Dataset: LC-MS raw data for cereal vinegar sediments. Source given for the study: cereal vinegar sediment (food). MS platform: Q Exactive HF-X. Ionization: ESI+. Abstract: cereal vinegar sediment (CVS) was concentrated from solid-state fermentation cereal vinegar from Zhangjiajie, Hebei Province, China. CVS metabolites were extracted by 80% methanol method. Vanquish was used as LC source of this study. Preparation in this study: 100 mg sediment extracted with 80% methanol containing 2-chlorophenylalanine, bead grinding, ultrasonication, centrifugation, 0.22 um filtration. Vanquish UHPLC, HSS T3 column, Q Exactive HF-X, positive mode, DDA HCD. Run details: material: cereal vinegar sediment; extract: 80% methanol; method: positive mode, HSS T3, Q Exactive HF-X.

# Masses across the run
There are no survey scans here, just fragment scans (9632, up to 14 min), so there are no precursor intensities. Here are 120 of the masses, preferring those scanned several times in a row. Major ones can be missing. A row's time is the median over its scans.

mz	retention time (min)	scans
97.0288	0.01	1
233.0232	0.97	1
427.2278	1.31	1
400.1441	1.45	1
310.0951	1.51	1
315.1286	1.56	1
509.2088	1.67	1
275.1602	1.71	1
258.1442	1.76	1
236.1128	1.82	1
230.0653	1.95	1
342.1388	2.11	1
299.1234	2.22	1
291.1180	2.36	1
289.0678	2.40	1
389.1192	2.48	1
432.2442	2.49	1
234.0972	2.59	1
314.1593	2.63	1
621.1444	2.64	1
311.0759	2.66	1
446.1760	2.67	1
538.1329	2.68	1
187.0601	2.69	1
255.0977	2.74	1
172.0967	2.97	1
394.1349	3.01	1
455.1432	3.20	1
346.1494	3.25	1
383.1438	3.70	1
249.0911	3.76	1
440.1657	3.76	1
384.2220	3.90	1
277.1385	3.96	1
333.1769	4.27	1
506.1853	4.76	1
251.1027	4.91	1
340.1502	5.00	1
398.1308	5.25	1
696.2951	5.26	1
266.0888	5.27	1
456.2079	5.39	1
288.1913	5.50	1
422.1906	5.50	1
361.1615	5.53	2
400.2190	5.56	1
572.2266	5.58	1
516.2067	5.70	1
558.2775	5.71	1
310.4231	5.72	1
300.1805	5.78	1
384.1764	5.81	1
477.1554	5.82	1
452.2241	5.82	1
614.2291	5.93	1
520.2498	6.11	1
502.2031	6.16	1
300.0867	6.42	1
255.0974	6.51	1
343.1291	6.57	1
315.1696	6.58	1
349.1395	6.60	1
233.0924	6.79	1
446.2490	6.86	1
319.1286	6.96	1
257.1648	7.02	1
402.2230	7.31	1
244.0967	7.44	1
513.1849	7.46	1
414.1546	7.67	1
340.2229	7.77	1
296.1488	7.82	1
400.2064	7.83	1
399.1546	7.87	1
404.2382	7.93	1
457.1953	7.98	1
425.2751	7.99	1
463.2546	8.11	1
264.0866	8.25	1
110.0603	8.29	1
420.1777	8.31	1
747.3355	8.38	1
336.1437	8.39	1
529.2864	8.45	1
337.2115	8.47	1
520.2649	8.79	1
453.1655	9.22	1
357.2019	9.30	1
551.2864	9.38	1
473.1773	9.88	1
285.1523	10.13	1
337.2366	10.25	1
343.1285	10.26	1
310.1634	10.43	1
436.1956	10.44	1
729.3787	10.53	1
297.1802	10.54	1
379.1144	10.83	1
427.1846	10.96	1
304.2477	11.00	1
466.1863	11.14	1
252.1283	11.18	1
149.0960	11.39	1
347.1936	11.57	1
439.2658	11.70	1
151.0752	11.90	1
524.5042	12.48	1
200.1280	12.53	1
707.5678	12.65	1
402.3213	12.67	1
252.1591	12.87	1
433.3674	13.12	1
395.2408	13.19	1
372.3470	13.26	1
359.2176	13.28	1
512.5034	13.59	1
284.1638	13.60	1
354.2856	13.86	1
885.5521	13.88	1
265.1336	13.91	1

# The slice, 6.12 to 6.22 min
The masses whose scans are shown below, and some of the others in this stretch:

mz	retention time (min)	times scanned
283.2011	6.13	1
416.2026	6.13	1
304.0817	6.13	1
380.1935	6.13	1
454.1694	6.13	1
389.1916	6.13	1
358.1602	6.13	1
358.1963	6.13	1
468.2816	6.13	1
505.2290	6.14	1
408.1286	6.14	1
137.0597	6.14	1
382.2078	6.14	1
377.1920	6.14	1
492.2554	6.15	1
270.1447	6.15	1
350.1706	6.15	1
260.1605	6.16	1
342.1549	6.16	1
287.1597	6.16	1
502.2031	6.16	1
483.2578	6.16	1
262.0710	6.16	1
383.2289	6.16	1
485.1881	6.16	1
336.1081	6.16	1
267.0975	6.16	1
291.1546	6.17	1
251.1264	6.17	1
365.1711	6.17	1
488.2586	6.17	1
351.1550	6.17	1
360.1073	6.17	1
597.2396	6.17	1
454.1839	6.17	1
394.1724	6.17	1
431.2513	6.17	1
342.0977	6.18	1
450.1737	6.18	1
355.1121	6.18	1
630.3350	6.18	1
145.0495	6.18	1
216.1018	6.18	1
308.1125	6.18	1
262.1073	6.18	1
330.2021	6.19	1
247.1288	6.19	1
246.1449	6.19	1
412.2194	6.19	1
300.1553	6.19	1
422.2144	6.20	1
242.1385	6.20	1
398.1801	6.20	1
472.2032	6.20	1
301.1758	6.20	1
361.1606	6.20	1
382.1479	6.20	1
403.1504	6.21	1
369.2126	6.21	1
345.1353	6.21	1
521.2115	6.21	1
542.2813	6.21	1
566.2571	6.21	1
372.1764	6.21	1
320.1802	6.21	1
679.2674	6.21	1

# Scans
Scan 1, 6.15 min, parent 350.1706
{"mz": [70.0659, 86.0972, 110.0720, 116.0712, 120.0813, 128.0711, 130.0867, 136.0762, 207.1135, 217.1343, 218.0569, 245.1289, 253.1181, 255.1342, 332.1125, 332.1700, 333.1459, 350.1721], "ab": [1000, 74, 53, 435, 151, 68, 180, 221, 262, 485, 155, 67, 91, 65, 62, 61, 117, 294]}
The ion is C17H24N3O5+. Confidence 1.00.
Assigned peaks:
350.1721 precursor
333.1459 C17H21N2O5+ (loss of NH3)
255.1342 C12H19N2O4+ (loss of C5H5NO)
245.1289 C14H17N2O2+
218.0569 C10H8N3O3+
217.1343 C13H17N2O+
207.1135 C11H15N2O2+
136.0762 C8H10NO+
130.0867 C6H12NO2+
128.0711 C6H10NO2+
120.0813 C8H10N+
116.0712 C5H10NO2+
110.0720 C5H8N3+
86.0972 C5H12N+
70.0659 C4H8N+

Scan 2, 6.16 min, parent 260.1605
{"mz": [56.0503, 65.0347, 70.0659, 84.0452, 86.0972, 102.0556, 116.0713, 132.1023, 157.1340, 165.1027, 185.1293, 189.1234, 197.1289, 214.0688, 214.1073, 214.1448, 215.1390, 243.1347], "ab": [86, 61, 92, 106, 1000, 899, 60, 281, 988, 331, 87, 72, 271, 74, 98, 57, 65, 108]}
Ion C11H22N3O4+, likely [M+H]+ of C11H21N3O4; structure open. Confidence 0.95.
Assigned peaks:
243.1347 C11H19N2O4+ (loss of NH3)
197.1289 C10H17N2O2+ (loss of CH5NO2)
189.1234 C8H17N2O3+ (loss of C3H5NO)
185.1293 C9H17N2O2+ (loss of C2H5NO2)
165.1027 C9H13N2O+
157.1340 C8H17N2O+
132.1023 C6H14NO2+
116.0713 C5H10NO2+
102.0556 C4H8NO2+
86.0972 C5H12N+
84.0452 C4H6NO+
70.0659 C4H8N+
56.0503 C3H6N+

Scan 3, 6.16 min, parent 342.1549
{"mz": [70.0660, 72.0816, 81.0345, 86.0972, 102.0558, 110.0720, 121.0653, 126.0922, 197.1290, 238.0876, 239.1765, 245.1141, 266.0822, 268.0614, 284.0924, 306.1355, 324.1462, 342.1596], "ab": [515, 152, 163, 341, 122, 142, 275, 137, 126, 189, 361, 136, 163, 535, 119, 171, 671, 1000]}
Precursor loses H2O to 324.1462, 2 H2O to 306.1355. By mass alone: 126.0922 C7H12NO+, 121.0653 C8H9O+, 110.0720 C5H8N3+, 102.0558 C4H8NO2+, 86.0972 C5H12N+, 72.0816 C4H10N+, 70.0660 C4H8N+. Possible markers: 110.0720 (histidine immonium), 86.0972 (leucine or isoleucine immonium), 70.0660 (proline immonium). Formula: undetermined. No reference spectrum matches.

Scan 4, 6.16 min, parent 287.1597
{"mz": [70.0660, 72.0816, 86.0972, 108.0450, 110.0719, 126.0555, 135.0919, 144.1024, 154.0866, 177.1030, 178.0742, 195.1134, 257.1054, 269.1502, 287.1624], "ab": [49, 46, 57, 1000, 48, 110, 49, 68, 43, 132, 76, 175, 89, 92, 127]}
Best ion formula, uncertain: C13H23N2O5+. A better scan would help confirm this. Confidence 0.85.
Assigned peaks:
287.1624 precursor
269.1502 C13H21N2O4+ (loss of H2O)
195.1134 C10H15N2O2+ (loss of C3H8O3)
177.1030 C10H13N2O+
154.0866 C8H12NO2+
144.1024 C7H14NO2+
135.0919 C8H11N2+
126.0555 C6H8NO2+
108.0450 C6H6NO+
86.0972 C5H12N+
72.0816 C4H10N+
70.0660 C4H8N+

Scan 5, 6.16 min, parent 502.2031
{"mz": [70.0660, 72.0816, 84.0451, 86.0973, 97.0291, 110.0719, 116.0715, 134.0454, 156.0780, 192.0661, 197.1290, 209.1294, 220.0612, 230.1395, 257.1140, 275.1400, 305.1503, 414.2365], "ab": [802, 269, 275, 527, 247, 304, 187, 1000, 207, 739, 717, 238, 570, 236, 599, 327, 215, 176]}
By mass alone: 116.0715 C5H10NO2+, 110.0719 C5H8N3+, 97.0291 C5H5O2+, 86.0973 C5H12N+, 84.0451 C4H6NO+, 72.0816 C4H10N+, 70.0660 C4H8N+. Possible markers: 110.0719 (histidine immonium), 86.0973 (leucine or isoleucine immonium), 84.0451 (glutamate or glutamine fragment). Formula candidates: C21H32N3O11+ 0.22. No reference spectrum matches.

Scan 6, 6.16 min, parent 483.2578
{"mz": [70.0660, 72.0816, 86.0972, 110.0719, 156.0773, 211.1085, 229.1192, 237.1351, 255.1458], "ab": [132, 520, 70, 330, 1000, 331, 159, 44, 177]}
By mass alone: 156.0773 C6H10N3O2+, 110.0719 C5H8N3+, 86.0972 C5H12N+, 72.0816 C4H10N+, 70.0660 C4H8N+. Possible markers: 110.0719 (histidine immonium). Formula: undetermined. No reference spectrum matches.

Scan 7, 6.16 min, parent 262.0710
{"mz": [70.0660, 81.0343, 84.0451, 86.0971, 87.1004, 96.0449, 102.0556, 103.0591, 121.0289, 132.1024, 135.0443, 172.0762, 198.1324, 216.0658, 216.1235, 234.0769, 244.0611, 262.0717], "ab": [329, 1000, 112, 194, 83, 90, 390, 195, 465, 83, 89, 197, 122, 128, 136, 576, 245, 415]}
The ion is C13H12NO5+. Confidence 1.00.
Assigned peaks:
262.0717 precursor
244.0611 C13H10NO4+ (loss of H2O)
234.0769 C12H12NO4+ (loss of CO)
216.0658 C12H10NO3+ (loss of CH2O2)
172.0762 C11H10NO+ (loss of C2H2O4)
135.0443 C8H7O2+
121.0289 C7H5O2+
96.0449 C5H6NO+
84.0451 C4H6NO+
81.0343 C5H5O+

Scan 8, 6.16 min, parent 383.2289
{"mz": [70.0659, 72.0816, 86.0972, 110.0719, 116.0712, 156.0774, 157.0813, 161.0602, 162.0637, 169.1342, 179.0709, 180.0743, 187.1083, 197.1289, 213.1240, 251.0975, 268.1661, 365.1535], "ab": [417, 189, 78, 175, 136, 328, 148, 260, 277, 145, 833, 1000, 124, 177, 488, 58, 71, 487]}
Ion C18H31N4O5+, likely [M+H]+ of C18H30N4O5; structure open. Confidence 0.99. Likely class: Polypeptides.
Assigned peaks:
268.1661 C13H22N3O3+
213.1240 C10H17N2O3+
197.1289 C10H17N2O2+
187.1083 C8H15N2O3+
179.0709 C10H11O3+
169.1342 C9H17N2O+
161.0602 C10H9O2+
156.0774 C6H10N3O2+
116.0712 C5H10NO2+
110.0719 C5H8N3+
86.0972 C5H12N+
72.0816 C4H10N+
70.0659 C4H8N+

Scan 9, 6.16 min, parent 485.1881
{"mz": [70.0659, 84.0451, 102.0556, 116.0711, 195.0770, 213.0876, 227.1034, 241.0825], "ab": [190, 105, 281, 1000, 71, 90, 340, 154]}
Best ion formula, uncertain: C20H29N4O10+. Confidence 0.89.
Assigned peaks:
241.0825 C10H13N2O5+
227.1034 C10H15N2O4+
213.0876 C9H13N2O4+
195.0770 C9H11N2O3+
116.0711 C5H10NO2+
102.0556 C4H8NO2+
84.0451 C4H6NO+
70.0659 C4H8N+

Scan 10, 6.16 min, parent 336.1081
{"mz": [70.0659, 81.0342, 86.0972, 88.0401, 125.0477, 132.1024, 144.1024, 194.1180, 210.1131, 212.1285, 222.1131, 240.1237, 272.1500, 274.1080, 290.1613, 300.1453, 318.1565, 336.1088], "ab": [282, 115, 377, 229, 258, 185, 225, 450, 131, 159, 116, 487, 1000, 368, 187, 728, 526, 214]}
By mass alone: 132.1024 C6H14NO2+, 88.0401 C3H6NO2+, 86.0972 C5H12N+, 81.0342 C5H5O+, 70.0659 C4H8N+. Possible markers: 86.0972 (leucine or isoleucine immonium), 70.0659 (proline immonium). Formula: undetermined. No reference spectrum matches.

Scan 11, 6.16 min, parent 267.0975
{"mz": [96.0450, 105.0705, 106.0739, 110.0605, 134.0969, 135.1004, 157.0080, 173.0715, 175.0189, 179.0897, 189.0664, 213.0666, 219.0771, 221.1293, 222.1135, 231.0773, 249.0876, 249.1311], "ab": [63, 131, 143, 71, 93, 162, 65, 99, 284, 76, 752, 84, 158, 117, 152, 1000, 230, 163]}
Ion C12H15N2O5+, likely [M+H]+ of C12H14N2O5; structure open. Confidence 1.00.
Assigned peaks:
249.0876 C12H13N2O4+ (loss of H2O)
231.0773 C12H11N2O3+ (loss of 2 H2O)
219.0771 C11H11N2O3+ (loss of CH4O2)
213.0666 C12H9N2O2+ (loss of 3 H2O)
189.0664 C10H9N2O2+ (loss of C2H6O3)
173.0715 C10H9N2O+ (loss of C2H6O4)
134.0969 C9H12N+
110.0605 C6H8NO+
105.0705 C8H9+
96.0450 C5H6NO+

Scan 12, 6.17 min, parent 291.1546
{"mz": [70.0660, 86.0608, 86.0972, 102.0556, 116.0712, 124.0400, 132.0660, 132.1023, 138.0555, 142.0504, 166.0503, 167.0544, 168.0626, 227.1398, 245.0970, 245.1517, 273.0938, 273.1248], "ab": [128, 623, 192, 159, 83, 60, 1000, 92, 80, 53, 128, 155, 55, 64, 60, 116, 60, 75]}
Ion C12H23N2O6+, likely [M+H]+ of C12H22N2O6; structure open. Confidence 1.00. Likely class: Carboxylic acids and derivatives.
Assigned peaks:
227.1398 C11H19N2O3+ (loss of CH2O2 + H2O)
142.0504 C6H8NO3+
138.0555 C7H8NO2+
132.1023 C6H14NO2+
132.0660 C5H10NO3+
124.0400 C6H6NO2+
116.0712 C5H10NO2+
102.0556 C4H8NO2+
86.0972 C5H12N+
86.0608 C4H8NO+
70.0660 C4H8N+

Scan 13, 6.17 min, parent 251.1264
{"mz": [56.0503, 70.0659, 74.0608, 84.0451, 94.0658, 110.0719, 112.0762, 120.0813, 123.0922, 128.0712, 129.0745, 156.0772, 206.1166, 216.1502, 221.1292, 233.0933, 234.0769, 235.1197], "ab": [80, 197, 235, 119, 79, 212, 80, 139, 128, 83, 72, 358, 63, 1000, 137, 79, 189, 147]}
By mass alone: 156.0772 C6H10N3O2+, 128.0712 C6H10NO2+, 123.0922 C7H11N2+, 120.0813 C8H10N+, 112.0762 C6H10NO+, 110.0719 C5H8N3+, 94.0658 C6H8N+, 84.0451 C4H6NO+, 74.0608 C3H8NO+, 70.0659 C4H8N+. Possible markers: 110.0719 (histidine immonium), 70.0659 (proline immonium). Formula: undetermined. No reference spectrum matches.

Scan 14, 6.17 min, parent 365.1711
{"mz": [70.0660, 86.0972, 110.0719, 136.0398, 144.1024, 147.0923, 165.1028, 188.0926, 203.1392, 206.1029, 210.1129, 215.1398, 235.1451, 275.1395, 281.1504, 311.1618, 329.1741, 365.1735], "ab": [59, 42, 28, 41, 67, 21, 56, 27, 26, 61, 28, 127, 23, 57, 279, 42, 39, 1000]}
By mass alone: 165.1028 C9H13N2O+, 147.0923 C9H11N2+, 144.1024 C7H14NO2+, 110.0719 C5H8N3+, 86.0972 C5H12N+, 70.0660 C4H8N+. Possible markers: 70.0660 (proline immonium). Formula candidates: C18H25N2O6+ 0.20. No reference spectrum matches.

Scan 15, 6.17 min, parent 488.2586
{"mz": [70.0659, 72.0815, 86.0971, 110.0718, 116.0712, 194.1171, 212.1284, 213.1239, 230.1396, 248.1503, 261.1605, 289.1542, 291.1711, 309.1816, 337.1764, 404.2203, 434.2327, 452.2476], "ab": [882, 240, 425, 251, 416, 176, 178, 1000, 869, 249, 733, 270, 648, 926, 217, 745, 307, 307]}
Ion C22H38N3O9+, likely [M+H]+ of C22H37N3O9; structure open. A better scan would help confirm this. Confidence 0.73.
Assigned peaks:
404.2203 C21H30N3O5+
337.1764 C17H25N2O5+
309.1816 C16H25N2O4+
291.1711 C16H23N2O3+
261.1605 C15H21N2O2+
248.1503 C11H22NO5+
230.1396 C11H20NO4+
213.1239 C10H17N2O3+
212.1284 C11H18NO3+
116.0712 C5H10NO2+
110.0718 C5H8N3+
86.0971 C5H12N+
72.0815 C4H10N+
70.0659 C4H8N+

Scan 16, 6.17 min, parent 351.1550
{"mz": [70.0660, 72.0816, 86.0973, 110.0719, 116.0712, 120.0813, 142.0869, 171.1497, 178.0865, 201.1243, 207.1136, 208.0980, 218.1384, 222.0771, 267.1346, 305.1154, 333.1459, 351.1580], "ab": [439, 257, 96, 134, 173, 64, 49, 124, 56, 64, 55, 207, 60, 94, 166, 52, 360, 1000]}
Best ion formula, uncertain: C17H23N2O6+. Confidence 0.84. Likely class: Carboxylic acids and derivatives.
Assigned peaks:
351.1580 precursor
333.1459 C17H21N2O5+ (loss of H2O)
305.1154 C15H17N2O5+ (loss of C2H6O)
267.1346 C13H19N2O4+ (loss of C4H4O2)
222.0771 C11H12NO4+
208.0980 C11H14NO3+
207.1136 C11H15N2O2+
201.1243 C9H17N2O3+
178.0865 C10H12NO2+
171.1497 C9H19N2O+
142.0869 C7H12NO2+
120.0813 C8H10N+
116.0712 C5H10NO2+
86.0973 C5H12N+
72.0816 C4H10N+
70.0660 C4H8N+

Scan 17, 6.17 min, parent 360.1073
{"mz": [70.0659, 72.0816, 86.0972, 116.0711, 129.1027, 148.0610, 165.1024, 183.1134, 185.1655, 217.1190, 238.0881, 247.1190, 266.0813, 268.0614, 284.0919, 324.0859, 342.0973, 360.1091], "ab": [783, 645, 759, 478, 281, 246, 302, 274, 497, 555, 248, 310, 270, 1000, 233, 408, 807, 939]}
Best ion formula, uncertain: C18H18NO7+. This ion alone may not settle the call.

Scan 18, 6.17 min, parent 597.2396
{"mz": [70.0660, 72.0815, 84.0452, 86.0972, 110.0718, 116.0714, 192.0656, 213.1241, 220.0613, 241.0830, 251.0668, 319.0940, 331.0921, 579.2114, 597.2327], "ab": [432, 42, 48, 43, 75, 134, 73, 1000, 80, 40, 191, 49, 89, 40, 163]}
By mass alone: 116.0714 C5H10NO2+, 110.0718 C5H8N3+, 70.0660 C4H8N+. Possible markers: 70.0660 (proline immonium). Formula: undetermined. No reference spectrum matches.

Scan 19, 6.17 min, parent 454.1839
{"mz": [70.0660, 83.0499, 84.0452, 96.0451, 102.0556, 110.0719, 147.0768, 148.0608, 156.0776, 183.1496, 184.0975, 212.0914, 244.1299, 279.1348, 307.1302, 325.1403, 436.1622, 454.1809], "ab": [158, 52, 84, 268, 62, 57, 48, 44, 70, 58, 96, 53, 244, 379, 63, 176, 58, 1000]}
By mass alone: 156.0776 C6H10N3O2+, 147.0768 C5H11N2O3+, 110.0719 C5H8N3+, 102.0556 C4H8NO2+, 96.0451 C5H6NO+, 84.0452 C4H6NO+, 83.0499 C5H7O+, 70.0660 C4H8N+. Possible markers: 110.0719 (histidine immonium), 84.0452 (glutamate or glutamine fragment), 70.0660 (proline immonium). Formula: undetermined. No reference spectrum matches.

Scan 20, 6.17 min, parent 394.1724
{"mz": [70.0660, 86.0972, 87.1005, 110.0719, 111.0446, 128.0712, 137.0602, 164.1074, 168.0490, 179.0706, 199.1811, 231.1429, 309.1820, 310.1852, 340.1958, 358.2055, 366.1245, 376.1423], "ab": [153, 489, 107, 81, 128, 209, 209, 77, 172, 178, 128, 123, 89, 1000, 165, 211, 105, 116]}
By mass alone: 164.1074 C10H14NO+, 128.0712 C6H10NO2+, 111.0446 C6H7O2+, 110.0719 C5H8N3+, 86.0972 C5H12N+, 70.0660 C4H8N+. Possible markers: 86.0972 (leucine or isoleucine immonium), 70.0660 (proline immonium). Formula: undetermined. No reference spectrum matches.

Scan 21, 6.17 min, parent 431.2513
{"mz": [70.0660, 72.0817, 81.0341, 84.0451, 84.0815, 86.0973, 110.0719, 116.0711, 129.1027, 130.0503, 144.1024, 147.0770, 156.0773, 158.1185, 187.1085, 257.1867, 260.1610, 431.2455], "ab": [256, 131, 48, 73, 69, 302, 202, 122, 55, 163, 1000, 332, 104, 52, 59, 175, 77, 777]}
By mass alone: 158.1185 C8H16NO2+, 156.0773 C6H10N3O2+, 147.0770 C5H11N2O3+, 144.1024 C7H14NO2+, 130.0503 C5H8NO3+, 129.1027 C6H13N2O+, 116.0711 C5H10NO2+, 110.0719 C5H8N3+, 86.0973 C5H12N+, 84.0815 C5H10N+, 84.0451 C4H6NO+, 70.0660 C4H8N+. Possible markers: 110.0719 (histidine immonium), 86.0973 (leucine or isoleucine immonium), 70.0660 (proline immonium). Formula: undetermined. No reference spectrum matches.

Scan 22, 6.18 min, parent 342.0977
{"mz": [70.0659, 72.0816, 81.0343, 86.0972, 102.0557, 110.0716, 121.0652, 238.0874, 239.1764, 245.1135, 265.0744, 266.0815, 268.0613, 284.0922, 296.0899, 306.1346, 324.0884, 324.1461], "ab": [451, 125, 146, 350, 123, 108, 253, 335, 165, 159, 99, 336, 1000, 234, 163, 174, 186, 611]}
Ion C18H16NO6+, likely [M+H]+ of C18H15NO6; structure open. Confidence 0.83.
Assigned peaks:
324.0884 C18H14NO5+ (loss of H2O)
284.0922 C16H14NO4+ (loss of C2H2O2)
268.0613 C15H10NO4+ (loss of C3H6O2)
266.0815 C16H12NO3+ (loss of C2H4O3)
238.0874 C15H12NO2+
121.0652 C8H9O+
102.0557 C4H8NO2+
81.0343 C5H5O+
70.0659 C4H8N+

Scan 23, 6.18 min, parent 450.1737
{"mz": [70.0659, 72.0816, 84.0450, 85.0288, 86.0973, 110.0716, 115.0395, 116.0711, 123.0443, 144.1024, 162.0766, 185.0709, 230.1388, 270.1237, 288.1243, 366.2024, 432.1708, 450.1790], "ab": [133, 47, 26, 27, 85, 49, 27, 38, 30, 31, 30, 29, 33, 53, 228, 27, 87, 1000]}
By mass alone: 162.0766 C6H12NO4+, 144.1024 C7H14NO2+, 123.0443 C7H7O2+, 116.0711 C5H10NO2+, 115.0395 C5H7O3+, 110.0716 C5H8N3+, 86.0973 C5H12N+, 85.0288 C4H5O2+, 84.0450 C4H6NO+, 72.0816 C4H10N+, 70.0659 C4H8N+. Possible markers: 110.0716 (histidine immonium), 86.0973 (leucine or isoleucine immonium), 70.0659 (proline immonium). Formula: undetermined. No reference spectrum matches.

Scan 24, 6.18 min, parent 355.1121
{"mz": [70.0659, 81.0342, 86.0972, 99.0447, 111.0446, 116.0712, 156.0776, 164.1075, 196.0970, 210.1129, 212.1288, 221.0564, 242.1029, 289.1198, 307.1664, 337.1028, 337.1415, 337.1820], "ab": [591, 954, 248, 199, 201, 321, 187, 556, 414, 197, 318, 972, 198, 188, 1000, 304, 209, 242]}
Precursor loses H2O to 337.1028. By mass alone: 164.1075 C10H14NO+, 156.0776 C6H10N3O2+, 116.0712 C5H10NO2+, 111.0446 C6H7O2+, 99.0447 C5H7O2+, 86.0972 C5H12N+, 81.0342 C5H5O+, 70.0659 C4H8N+. Possible markers: 86.0972 (leucine or isoleucine immonium), 70.0659 (proline immonium). Formula: undetermined. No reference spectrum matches.

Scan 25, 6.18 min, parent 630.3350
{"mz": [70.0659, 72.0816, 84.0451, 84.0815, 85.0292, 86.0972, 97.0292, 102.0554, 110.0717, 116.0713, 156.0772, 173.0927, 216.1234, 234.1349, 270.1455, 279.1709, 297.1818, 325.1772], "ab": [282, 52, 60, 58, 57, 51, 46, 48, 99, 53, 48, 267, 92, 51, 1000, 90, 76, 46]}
By mass alone: 173.0927 C7H13N2O3+, 116.0713 C5H10NO2+, 110.0717 C5H8N3+, 86.0972 C5H12N+, 85.0292 C4H5O2+, 84.0815 C5H10N+, 84.0451 C4H6NO+, 72.0816 C4H10N+, 70.0659 C4H8N+. Possible markers: 70.0659 (proline immonium). Formula: undetermined. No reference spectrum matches.

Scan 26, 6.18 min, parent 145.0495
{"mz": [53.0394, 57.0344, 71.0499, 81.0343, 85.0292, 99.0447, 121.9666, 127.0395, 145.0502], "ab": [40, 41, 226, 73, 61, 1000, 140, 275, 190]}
The ion is C6H9O4+. Confidence 1.00.
Assigned peaks:
145.0502 precursor
127.0395 C6H7O3+ (loss of H2O)
99.0447 C5H7O2+ (loss of CH2O2)
85.0292 C4H5O2+ (loss of C2H4O2)
81.0343 C5H5O+ (loss of CH2O2 + H2O)
71.0499 C4H7O+ (loss of C2H2O3)
57.0344 C3H5O+ (loss of C3H4O3)
53.0394 C4H5+ (loss of C2H4O4)

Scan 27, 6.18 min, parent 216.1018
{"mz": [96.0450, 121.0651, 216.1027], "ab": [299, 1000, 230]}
The ion is C13H14NO2+. Confidence 0.91.
Assigned peaks:
216.1027 precursor
121.0651 C8H9O+ (loss of C5H5NO)
96.0450 C5H6NO+

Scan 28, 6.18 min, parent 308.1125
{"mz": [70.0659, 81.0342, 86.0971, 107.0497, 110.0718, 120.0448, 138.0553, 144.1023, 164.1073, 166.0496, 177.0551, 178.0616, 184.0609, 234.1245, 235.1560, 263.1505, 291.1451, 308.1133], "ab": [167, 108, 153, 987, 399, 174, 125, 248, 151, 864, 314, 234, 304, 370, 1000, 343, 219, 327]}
Best ion formula, uncertain: C15H18NO6+.

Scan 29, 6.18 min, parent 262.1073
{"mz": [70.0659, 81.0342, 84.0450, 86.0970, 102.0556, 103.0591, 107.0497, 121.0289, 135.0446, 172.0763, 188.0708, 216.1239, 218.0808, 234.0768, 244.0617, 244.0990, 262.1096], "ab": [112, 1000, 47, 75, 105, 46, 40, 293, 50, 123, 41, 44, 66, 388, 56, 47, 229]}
The ion is C14H16NO4+. Confidence 1.00.
Assigned peaks:
262.1096 precursor
234.0768 C12H12NO4+ (loss of C2H4)
188.0708 C11H10NO2+ (loss of C3H6O2)
172.0763 C11H10NO+ (loss of C3H6O3)
135.0446 C8H7O2+
121.0289 C7H5O2+
107.0497 C7H7O+
102.0556 C4H8NO2+
84.0450 C4H6NO+
81.0342 C5H5O+
70.0659 C4H8N+

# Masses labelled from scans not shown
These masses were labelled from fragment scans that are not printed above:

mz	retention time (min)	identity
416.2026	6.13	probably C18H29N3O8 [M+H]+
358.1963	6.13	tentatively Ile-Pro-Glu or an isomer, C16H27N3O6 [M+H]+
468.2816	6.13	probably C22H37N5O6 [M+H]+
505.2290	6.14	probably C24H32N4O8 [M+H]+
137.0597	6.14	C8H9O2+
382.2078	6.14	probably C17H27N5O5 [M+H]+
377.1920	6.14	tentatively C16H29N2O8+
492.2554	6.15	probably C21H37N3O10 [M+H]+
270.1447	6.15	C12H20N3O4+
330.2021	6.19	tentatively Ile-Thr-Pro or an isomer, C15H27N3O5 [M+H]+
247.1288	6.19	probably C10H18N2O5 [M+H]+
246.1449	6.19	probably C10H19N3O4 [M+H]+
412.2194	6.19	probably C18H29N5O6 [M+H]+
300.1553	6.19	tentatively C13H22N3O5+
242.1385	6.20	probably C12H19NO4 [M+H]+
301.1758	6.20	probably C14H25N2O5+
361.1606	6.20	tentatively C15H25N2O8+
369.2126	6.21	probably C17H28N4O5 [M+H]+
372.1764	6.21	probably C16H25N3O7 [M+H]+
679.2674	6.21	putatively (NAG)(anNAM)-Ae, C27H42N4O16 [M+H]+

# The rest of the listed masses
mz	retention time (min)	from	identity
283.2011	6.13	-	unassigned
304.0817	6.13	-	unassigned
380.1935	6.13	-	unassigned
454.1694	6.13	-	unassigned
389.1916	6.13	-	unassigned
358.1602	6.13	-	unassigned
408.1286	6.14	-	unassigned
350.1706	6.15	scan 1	C17H24N3O5+
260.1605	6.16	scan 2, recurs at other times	probably C11H21N3O4 [M+H]+ (perhaps background, or a peak's tail)
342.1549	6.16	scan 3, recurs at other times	unassigned (perhaps background, or a peak's tail)
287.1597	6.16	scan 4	tentatively C13H23N2O5+
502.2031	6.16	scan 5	unassigned
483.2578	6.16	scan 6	unassigned
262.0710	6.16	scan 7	C13H12NO5+
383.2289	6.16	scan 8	probably C18H30N4O5 [M+H]+
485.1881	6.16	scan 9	tentatively C20H29N4O10+
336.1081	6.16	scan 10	unassigned
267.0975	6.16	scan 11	probably C12H14N2O5 [M+H]+
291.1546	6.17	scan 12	probably C12H22N2O6 [M+H]+
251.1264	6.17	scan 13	unassigned
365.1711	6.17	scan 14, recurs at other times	unassigned (perhaps background, or a peak's tail)
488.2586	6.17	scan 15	probably C22H37N3O9 [M+H]+
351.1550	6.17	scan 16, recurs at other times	tentatively C17H23N2O6+ (perhaps background, or a peak's tail)
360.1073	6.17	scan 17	tentatively C18H18NO7+
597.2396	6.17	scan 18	unassigned
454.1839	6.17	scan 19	unassigned
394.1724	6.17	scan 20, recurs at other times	unassigned (perhaps background, or a peak's tail)
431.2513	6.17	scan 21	unassigned
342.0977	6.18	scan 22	probably C18H15NO6 [M+H]+
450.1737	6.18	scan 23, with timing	probably [M+K]+ of the molecule that gives 412.2194 (C18H29N5O6)
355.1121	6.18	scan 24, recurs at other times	unassigned (perhaps background, or a peak's tail)
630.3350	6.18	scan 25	unassigned
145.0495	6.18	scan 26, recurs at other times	C6H9O4+ (perhaps background, or a peak's tail)
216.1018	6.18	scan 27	C13H14NO2+
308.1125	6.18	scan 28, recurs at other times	tentatively C15H18NO6+ (perhaps background, or a peak's tail)
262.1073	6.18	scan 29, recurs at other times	C14H16NO4+ (perhaps background, or a peak's tail)
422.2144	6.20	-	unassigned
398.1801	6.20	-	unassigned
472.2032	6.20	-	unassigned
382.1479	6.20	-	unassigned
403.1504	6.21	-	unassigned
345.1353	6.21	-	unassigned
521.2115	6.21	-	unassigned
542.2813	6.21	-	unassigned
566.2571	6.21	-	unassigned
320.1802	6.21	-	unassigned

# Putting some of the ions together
- At 6.19 min, 2 masses probably come from one molecule, C18H29N5O6: 412.2194 [M+H]+ and 450.1737 [M+K]+.